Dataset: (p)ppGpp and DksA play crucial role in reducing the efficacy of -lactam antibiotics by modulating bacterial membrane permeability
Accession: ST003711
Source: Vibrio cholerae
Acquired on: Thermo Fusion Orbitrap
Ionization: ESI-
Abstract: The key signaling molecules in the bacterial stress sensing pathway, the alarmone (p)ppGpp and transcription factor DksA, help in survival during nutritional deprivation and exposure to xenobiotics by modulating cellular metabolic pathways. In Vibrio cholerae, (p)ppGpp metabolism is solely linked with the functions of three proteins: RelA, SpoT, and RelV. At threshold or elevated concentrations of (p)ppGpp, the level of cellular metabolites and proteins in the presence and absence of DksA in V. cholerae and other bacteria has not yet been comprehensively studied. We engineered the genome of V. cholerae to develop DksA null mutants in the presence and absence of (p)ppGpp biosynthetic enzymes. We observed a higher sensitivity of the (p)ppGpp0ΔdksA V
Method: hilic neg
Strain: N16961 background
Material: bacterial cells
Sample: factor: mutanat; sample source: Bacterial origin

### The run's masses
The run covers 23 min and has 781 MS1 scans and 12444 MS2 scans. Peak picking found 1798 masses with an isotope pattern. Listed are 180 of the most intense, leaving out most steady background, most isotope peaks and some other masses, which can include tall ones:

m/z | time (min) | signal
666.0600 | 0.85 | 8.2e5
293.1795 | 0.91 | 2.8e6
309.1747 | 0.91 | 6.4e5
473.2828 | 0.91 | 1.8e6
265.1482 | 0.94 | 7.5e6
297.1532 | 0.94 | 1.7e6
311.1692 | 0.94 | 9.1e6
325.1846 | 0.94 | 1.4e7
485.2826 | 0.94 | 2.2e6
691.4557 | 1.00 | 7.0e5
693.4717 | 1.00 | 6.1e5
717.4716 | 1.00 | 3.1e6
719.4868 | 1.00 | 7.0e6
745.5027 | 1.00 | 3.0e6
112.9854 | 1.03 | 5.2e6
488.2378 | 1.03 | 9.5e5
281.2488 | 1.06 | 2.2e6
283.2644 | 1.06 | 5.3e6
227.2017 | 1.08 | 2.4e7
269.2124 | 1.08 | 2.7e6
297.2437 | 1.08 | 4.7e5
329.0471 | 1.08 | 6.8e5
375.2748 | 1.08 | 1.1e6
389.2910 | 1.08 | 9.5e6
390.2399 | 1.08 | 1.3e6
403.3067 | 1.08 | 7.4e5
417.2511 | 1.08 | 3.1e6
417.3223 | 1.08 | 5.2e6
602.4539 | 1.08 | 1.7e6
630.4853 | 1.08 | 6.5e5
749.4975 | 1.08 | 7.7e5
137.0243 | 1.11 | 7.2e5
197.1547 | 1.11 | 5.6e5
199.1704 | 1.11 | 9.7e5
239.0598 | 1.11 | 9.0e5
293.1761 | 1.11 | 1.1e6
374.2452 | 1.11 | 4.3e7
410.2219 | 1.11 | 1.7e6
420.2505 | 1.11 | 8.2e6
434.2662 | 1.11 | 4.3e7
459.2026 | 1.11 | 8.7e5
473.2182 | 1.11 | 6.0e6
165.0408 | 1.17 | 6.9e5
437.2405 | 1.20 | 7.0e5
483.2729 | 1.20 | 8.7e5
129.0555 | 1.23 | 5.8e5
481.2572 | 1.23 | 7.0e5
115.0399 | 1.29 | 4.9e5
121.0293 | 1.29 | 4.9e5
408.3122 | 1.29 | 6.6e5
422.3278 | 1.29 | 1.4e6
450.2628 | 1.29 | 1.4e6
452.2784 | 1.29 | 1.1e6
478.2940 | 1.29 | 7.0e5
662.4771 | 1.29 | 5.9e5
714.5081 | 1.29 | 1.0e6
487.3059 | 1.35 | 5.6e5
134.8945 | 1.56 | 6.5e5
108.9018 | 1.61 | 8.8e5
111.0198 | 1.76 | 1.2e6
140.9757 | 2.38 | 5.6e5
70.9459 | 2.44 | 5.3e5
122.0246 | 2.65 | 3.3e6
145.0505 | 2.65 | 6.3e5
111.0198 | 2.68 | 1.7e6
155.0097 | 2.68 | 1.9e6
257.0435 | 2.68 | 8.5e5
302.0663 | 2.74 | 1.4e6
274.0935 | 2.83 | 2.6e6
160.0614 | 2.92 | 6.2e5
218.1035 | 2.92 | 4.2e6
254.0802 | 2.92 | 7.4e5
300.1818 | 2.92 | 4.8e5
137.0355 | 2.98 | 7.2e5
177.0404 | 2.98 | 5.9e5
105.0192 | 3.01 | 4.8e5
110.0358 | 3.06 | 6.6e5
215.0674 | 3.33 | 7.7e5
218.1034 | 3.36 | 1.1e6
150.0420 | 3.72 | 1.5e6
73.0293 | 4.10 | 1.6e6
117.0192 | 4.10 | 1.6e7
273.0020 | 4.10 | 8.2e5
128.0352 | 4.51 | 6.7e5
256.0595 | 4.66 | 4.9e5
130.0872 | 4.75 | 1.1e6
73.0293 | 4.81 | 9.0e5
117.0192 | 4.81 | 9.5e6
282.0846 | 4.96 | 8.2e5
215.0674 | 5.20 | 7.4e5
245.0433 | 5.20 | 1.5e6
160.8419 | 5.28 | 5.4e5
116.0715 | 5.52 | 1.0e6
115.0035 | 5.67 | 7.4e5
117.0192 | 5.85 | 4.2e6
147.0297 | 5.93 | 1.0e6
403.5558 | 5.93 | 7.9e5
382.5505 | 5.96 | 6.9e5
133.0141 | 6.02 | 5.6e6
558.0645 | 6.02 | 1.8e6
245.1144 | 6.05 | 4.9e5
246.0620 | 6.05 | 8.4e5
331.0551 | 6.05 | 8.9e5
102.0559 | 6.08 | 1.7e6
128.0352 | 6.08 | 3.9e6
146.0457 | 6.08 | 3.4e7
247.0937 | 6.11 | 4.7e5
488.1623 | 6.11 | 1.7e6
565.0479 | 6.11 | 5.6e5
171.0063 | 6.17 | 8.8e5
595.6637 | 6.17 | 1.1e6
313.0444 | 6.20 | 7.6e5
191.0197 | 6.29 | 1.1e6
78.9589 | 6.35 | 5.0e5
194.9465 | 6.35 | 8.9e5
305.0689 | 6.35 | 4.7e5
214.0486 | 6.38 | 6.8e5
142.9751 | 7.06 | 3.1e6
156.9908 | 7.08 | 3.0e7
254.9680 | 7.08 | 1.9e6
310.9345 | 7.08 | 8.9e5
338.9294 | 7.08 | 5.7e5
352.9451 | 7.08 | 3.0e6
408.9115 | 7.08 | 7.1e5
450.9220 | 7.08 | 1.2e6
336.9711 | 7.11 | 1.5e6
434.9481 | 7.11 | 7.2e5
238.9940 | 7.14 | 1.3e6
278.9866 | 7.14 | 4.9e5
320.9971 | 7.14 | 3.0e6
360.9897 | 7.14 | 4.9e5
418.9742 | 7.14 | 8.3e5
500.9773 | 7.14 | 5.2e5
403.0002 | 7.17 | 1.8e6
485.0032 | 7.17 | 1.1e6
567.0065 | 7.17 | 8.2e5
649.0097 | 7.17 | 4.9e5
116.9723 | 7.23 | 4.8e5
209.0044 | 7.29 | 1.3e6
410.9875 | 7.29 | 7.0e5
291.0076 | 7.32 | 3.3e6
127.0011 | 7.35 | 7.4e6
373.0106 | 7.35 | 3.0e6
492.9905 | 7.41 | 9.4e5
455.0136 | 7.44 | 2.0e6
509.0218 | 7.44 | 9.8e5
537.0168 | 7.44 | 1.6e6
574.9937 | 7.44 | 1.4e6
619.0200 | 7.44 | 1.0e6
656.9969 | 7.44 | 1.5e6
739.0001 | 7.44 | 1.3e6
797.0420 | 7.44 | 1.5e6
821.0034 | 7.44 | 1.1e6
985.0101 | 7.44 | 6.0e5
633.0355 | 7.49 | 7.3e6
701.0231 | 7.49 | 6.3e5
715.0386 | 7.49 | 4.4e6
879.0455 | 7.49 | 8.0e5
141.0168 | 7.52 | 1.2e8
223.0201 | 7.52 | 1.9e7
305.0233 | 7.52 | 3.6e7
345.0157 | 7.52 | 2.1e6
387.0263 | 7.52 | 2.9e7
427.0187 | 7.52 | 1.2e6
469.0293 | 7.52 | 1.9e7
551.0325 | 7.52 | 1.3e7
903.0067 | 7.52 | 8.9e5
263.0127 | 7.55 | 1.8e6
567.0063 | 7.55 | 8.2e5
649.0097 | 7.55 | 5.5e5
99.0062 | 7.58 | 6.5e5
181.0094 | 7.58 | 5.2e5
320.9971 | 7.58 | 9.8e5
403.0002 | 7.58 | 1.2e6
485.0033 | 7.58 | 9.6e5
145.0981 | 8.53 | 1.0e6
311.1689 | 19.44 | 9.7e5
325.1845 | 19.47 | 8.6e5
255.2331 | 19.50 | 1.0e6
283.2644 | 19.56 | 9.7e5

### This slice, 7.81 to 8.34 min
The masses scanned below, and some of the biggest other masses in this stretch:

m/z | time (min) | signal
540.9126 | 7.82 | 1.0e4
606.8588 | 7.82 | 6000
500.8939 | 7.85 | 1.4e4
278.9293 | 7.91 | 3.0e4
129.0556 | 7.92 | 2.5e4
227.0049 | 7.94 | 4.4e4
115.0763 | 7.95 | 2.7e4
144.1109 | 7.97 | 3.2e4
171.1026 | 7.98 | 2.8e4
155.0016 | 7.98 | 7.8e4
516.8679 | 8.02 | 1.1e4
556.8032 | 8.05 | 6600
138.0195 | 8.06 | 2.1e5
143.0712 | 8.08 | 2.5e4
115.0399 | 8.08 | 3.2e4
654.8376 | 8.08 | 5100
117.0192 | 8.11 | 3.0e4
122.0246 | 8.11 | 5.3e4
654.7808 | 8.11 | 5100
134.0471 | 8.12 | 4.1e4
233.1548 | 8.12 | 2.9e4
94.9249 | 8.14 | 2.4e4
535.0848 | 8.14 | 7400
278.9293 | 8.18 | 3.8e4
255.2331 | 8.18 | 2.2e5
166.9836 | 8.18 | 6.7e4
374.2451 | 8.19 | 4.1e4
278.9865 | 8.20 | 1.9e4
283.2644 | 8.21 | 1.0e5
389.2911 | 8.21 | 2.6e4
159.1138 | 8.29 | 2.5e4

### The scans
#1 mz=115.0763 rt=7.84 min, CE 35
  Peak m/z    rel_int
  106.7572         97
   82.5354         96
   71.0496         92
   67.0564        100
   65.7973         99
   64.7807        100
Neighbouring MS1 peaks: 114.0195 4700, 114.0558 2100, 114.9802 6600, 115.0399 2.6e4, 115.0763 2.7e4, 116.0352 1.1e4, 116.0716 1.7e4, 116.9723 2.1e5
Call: Ion formula C6H11O2-; adduct and structure open. Much of the strong signal is not assigned to this ion. The spectrum may be mixed.

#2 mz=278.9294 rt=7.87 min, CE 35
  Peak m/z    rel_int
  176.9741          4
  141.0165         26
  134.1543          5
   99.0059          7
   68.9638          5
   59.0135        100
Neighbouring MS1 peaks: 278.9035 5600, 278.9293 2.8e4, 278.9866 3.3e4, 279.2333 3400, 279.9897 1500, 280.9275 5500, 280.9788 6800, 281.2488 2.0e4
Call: Reads as salt cluster ion (C4H6O8ClNaK-). The spectrum may be mixed.

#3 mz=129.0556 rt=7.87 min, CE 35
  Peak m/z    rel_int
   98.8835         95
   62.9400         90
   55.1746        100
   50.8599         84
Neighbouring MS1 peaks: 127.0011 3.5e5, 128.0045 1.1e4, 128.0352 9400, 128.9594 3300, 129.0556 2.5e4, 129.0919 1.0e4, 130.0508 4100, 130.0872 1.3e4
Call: Ion formula C6H9O3-; adduct and structure open. This scan alone may not settle the call. Much of the strong signal is not assigned to this ion.

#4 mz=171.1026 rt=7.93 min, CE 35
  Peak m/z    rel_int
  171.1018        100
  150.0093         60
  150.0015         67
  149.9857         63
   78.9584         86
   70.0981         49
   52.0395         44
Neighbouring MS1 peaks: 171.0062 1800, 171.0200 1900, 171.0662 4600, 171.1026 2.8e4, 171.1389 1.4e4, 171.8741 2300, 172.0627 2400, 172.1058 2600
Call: Tentative composition C9H15O3-. This scan alone may not settle the call. Much of the strong signal is not assigned to this ion.

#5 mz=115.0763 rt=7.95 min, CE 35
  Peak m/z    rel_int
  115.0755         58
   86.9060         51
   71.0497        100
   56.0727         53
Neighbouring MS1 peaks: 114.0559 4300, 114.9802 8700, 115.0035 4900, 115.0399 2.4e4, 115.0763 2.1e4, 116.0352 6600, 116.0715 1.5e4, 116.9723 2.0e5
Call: Tentative composition C6H11O2-. This scan alone may not settle the call. The spectrum may be mixed.

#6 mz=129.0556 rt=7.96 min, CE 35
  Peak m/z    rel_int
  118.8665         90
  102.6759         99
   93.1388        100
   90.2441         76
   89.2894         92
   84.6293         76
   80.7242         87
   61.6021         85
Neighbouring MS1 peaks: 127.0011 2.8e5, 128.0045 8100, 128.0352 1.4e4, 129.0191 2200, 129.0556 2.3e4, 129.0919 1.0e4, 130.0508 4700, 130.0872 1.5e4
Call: Tentative composition C6H9O3-. This scan alone may not settle the call. Much of the strong signal is not assigned to this ion.

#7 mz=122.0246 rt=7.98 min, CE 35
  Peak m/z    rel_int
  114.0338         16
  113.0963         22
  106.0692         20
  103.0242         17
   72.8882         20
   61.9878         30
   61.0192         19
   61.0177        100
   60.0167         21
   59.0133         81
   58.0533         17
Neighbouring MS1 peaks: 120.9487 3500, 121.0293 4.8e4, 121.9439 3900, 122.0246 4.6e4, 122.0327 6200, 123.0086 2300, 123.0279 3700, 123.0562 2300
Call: Ion formula C6H4NO2-; adduct and structure open. This scan alone may not settle the call. Much of the strong signal is not assigned to this ion.

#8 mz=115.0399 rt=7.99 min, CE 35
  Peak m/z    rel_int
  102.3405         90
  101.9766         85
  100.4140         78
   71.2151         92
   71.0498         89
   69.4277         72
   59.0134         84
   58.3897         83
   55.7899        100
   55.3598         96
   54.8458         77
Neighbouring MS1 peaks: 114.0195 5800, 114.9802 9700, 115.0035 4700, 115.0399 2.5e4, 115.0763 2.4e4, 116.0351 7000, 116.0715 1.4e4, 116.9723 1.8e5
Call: Ion formula C5H7O3-; adduct and structure open. Much of the strong signal is not assigned to this ion. The spectrum may be mixed.

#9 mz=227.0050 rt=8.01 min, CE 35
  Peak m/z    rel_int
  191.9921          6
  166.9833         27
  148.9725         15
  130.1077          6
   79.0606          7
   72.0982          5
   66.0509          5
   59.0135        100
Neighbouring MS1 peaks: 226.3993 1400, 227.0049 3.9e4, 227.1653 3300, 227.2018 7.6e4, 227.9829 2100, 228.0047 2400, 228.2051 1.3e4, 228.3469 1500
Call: Formula candidates: C6H11O5S2-, score 0.09. The spectrum may be mixed.

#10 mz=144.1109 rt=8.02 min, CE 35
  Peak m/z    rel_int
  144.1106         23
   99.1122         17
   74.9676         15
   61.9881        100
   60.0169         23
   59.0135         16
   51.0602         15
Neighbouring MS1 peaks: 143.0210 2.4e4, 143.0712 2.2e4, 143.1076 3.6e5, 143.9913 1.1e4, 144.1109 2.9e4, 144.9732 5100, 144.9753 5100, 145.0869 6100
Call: Tentative composition C8H15O2-. What was isolated is the M+1 isotope of that ion.

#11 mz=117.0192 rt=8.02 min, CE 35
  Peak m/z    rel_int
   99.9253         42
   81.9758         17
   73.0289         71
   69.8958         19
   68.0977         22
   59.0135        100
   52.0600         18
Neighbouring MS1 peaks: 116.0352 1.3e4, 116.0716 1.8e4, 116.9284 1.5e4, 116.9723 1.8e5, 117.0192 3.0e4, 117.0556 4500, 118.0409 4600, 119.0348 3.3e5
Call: Ion formula C4H5O4-; adduct and structure open. This scan alone may not settle the call. The spectrum may be mixed.
Annotated peaks:
  m/z 59.0135 C2H3O2- (loss of C2H2O2)
  m/z 73.0289 C3H5O2- (loss of CO2)

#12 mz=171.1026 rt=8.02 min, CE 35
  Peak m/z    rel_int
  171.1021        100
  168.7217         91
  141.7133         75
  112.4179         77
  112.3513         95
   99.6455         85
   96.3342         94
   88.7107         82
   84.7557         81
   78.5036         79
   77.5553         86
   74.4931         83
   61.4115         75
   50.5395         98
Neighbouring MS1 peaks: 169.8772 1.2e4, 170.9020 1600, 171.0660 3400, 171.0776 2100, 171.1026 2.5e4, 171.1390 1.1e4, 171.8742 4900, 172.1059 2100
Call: Tentative composition C9H15O3-. This scan alone may not settle the call. Much of the strong signal is not assigned to this ion.

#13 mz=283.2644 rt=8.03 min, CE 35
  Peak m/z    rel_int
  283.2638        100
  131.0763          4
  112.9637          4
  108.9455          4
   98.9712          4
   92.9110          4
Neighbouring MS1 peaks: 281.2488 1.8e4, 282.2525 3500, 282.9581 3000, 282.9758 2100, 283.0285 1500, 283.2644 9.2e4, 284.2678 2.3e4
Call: Tentative composition C18H35O2-.

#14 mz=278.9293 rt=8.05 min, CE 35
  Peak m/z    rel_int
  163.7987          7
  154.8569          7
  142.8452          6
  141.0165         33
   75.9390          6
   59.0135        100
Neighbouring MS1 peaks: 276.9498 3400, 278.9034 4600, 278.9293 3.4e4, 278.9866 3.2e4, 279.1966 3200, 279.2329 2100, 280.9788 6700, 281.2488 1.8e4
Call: Reads as salt cluster ion (C4H6O8ClNaK-). The spectrum may be mixed.

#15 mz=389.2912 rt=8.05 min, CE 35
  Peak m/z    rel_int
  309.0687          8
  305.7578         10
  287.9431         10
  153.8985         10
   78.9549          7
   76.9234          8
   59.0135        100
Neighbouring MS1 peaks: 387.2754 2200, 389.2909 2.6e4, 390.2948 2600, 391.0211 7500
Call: Tentative composition C21H41O6-.
Annotated peaks:
  m/z 59.0135 C2H3O2-

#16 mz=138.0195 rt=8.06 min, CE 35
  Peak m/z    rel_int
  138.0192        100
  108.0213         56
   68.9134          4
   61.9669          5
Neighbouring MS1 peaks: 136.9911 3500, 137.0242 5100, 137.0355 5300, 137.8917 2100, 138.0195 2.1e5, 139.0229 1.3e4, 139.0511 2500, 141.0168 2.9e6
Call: Likely formula C6H5NO3 ([M-H]-, ion C6H4NO3-).

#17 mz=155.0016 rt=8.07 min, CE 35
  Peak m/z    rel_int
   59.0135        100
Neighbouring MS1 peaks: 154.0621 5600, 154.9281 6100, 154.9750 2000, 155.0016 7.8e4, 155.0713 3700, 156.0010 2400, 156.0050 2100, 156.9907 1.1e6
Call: Tentative composition C3H7O5S-. This spectrum alone may not be enough to confirm it.
Candidates for C3H8O5S [M-H]-, with the chance of each:
  LLQ, O=S(=O)(O)CC(O)CO: 0.45
  2,2-dihydroxypropane-1-sulfonic acid, CC(O)(O)CS(=O)(=O)O: 0.03
  something else: 0.52
Annotated peaks:
  m/z 59.0135 C2H3O2- (loss of CH4O3S)

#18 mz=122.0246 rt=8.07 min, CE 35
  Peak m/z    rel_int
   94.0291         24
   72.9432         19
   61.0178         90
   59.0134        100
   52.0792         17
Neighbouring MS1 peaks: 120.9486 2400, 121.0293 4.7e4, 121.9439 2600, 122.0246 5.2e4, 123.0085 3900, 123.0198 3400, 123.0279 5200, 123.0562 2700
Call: Tentative composition C6H4NO2-.

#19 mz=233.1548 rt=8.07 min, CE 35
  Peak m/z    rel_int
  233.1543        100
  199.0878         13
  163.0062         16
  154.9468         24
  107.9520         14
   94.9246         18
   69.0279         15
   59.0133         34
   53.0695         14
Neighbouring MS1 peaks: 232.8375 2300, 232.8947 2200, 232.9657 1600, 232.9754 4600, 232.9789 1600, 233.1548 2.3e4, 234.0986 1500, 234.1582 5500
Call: Tentative composition C15H21O2-.

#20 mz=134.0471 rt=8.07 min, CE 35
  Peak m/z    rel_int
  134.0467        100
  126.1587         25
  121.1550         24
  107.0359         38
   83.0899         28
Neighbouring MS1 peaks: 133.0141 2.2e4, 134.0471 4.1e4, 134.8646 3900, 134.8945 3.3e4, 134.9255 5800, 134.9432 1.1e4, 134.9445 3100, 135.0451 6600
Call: Tentative composition C5H4N5-.

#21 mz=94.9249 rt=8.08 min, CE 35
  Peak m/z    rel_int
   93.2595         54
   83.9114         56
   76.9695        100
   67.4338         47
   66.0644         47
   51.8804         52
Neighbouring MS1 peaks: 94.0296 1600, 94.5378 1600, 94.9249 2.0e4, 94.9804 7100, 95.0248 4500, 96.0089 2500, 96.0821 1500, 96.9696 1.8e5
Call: Likely inorganic or metal-containing ion. This scan alone may not settle the call.

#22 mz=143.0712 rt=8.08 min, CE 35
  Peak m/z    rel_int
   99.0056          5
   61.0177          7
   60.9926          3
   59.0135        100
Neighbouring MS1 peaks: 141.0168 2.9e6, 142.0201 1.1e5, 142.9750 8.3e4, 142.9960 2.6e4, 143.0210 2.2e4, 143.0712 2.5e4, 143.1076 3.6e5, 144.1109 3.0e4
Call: Likely formula C7H12O3 ([M-H]-, ion C7H11O3-). The spectrum may be mixed.
Annotated peaks:
  m/z 59.0135 C2H3O2- (loss of C5H8O)

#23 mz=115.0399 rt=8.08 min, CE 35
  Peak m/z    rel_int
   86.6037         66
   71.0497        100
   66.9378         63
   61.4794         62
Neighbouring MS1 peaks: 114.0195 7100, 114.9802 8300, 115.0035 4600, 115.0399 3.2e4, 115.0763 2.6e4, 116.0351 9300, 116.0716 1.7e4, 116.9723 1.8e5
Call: Ion formula C5H7O3-; adduct and structure open. This scan alone may not settle the call. The spectrum may be mixed.

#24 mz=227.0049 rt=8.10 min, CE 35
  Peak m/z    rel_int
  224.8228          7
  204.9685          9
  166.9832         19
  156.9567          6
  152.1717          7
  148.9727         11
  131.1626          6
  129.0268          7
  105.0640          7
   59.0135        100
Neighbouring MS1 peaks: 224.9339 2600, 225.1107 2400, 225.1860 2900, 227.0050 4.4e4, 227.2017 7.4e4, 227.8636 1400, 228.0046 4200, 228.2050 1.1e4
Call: Formula candidates: C6H11O5S2-, score 0.31. The spectrum may be mixed.

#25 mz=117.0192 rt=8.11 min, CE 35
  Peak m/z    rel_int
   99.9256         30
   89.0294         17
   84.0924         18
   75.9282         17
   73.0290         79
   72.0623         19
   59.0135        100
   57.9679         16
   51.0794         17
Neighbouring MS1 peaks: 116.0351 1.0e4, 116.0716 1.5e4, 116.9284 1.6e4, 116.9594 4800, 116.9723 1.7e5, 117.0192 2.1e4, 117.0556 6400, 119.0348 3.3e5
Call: Ion formula C4H5O4-; adduct and structure open. This scan alone may not settle the call. The spectrum may be mixed.
Annotated peaks:
  m/z 59.0135 C2H3O2- (loss of C2H2O2)
  m/z 73.0290 C3H5O2- (loss of CO2)

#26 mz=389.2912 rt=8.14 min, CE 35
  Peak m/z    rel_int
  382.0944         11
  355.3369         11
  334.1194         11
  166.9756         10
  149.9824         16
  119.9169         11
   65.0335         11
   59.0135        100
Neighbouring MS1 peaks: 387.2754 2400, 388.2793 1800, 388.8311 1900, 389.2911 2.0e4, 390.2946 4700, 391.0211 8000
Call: Tentative composition C21H41O6-.
Annotated peaks:
  m/z 59.0135 C2H3O2-

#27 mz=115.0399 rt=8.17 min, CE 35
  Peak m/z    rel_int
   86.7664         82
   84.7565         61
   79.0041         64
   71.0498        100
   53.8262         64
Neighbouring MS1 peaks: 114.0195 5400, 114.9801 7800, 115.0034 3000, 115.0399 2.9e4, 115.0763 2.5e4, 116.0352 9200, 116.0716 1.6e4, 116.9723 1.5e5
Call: Ion formula C5H7O3-; adduct and structure open. This scan alone may not settle the call. Much of the strong signal is not assigned to this ion. The spectrum may be mixed.

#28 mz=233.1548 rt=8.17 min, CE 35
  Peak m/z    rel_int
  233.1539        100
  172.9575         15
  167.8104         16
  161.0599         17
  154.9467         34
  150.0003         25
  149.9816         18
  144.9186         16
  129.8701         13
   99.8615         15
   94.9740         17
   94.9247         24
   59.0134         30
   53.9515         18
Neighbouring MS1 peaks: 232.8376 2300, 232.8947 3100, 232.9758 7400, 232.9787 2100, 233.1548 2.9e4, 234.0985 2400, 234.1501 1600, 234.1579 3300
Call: Tentative composition C15H21O2-. This scan alone may not settle the call. Much of the strong signal is not assigned to this ion.

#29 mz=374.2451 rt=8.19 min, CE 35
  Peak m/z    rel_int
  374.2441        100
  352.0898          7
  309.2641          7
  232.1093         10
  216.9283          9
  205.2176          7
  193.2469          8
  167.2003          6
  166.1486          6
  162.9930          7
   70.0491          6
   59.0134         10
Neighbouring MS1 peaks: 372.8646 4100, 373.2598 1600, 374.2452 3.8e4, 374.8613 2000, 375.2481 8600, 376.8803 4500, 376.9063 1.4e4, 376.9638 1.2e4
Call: Tentative composition C21H32N3O3-. Another ion of the same compound would help confirm this.

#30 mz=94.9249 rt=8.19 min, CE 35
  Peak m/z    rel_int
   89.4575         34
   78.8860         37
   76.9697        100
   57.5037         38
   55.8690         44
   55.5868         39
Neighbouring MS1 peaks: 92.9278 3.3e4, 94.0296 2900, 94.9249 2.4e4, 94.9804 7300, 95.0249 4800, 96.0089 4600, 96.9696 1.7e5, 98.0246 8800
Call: Likely inorganic or metal-containing ion. This scan alone may not settle the call.

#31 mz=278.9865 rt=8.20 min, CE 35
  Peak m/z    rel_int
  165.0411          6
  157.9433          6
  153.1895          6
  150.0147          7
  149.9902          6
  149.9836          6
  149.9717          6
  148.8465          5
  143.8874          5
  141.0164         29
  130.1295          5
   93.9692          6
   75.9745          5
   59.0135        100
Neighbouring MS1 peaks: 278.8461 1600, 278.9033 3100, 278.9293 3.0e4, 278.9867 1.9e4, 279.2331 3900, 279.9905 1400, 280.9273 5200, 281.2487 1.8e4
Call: Reads as salt cluster ion (C4H10O9PNa2-). The spectrum may be mixed.

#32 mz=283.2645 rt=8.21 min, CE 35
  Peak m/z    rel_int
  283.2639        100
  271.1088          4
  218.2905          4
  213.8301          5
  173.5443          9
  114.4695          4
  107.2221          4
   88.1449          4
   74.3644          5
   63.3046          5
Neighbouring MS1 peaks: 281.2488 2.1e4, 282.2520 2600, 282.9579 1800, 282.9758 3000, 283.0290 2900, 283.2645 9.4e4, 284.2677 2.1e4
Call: Ion formula C18H35O2-; adduct and structure open. This scan alone may not settle the call.

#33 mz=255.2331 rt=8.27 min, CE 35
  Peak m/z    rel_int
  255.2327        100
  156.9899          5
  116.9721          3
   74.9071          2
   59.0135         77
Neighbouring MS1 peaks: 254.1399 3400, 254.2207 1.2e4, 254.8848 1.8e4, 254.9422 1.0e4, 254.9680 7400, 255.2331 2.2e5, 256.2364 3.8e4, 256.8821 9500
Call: Likely formula C16H32O2 ([M-H]-, ion C16H31O2-).
Candidates for C16H32O2 [M-H]-, with the chance of each:
  Palmitic acid, CCCCCCCCCCCCCCCC(=O)O: 0.35
  Tetradecyl acetate, CCCCCCCCCCCCCCOC(C)=O: 0.11
  something else: 0.54
Annotated peaks:
  m/z 59.0135 C2H3O2- (loss of C14H28)
  m/z 255.2327 C16H31O2- precursor

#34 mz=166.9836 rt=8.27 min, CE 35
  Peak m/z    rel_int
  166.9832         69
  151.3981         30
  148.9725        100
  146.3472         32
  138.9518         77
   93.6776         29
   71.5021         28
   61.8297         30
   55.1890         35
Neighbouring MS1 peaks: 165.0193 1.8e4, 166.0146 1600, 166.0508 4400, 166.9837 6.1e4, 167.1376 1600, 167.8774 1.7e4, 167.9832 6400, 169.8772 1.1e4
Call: Likely inorganic or metal-containing ion. This scan alone may not settle the call.

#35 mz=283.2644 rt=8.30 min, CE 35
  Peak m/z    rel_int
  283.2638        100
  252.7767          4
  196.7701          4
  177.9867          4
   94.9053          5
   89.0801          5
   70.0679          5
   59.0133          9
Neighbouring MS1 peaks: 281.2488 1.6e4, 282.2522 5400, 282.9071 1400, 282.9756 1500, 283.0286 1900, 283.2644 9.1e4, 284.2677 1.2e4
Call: Ion formula C18H35O2-; adduct and structure open.

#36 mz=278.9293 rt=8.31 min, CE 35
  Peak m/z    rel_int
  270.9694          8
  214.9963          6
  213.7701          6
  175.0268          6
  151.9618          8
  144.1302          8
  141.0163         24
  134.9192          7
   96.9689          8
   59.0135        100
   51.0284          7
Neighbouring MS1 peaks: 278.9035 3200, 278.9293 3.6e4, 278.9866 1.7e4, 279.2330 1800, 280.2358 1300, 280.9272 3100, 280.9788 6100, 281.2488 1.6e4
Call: Reads as salt cluster ion (C4H6O8ClNaK-).

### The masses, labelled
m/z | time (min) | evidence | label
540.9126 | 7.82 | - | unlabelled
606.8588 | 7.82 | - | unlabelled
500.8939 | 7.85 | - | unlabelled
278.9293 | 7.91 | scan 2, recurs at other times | probably a salt cluster ion (perhaps background, or a peak's tail)
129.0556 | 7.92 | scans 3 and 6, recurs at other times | probably C6H9O3- (the spectrum may be mixed) (perhaps background, or a peak's tail)
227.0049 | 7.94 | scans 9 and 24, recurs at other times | unlabelled (perhaps background, or a peak's tail)
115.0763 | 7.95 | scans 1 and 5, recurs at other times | probably C6H11O2- (the spectrum may be mixed) (perhaps background, or a peak's tail)
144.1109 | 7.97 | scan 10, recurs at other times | perhaps an isotope peak of C8H15O2- (perhaps background, or a peak's tail)
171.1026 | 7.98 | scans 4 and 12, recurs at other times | tentatively C9H15O3- (the spectrum may be mixed) (perhaps background, or a peak's tail)
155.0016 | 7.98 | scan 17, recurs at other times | tentatively C3H7O5S- (perhaps background, or a peak's tail)
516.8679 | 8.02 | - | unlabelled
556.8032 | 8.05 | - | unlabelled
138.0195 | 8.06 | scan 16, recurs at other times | probably C6H5NO3 [M-H]- (perhaps background, or a peak's tail)
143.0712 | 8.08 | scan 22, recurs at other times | probably C7H12O3 [M-H]- (the spectrum may be mixed) (perhaps background, or a peak's tail)
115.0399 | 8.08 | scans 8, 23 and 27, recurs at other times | probably C5H7O3- (the spectrum may be mixed) (perhaps background, or a peak's tail)
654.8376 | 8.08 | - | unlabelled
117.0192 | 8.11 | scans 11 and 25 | probably C4H5O4- (the spectrum may be mixed)
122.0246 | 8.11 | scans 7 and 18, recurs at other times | probably C6H4NO2- (the spectrum may be mixed) (perhaps background, or a peak's tail)
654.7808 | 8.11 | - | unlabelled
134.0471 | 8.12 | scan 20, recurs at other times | tentatively C5H4N5- (perhaps background, or a peak's tail)
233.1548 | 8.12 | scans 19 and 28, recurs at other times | tentatively C15H21O2- (perhaps background, or a peak's tail)
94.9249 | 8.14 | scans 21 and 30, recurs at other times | probably an inorganic or metal-containing ion (perhaps background, or a peak's tail)
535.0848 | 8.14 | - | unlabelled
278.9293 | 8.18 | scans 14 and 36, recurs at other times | probably a salt cluster ion (perhaps background, or a peak's tail)
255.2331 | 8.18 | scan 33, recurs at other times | probably C16H32O2 [M-H]- (perhaps background, or a peak's tail)
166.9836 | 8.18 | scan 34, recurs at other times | probably an inorganic or metal-containing ion (perhaps background, or a peak's tail)
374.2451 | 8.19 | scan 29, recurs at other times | tentatively C21H32N3O3- (perhaps background, or a peak's tail)
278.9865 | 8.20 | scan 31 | probably a salt cluster ion
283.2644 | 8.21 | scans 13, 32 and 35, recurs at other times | tentatively C18H35O2- (perhaps background, or a peak's tail)
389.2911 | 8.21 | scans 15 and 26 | tentatively C21H41O6-
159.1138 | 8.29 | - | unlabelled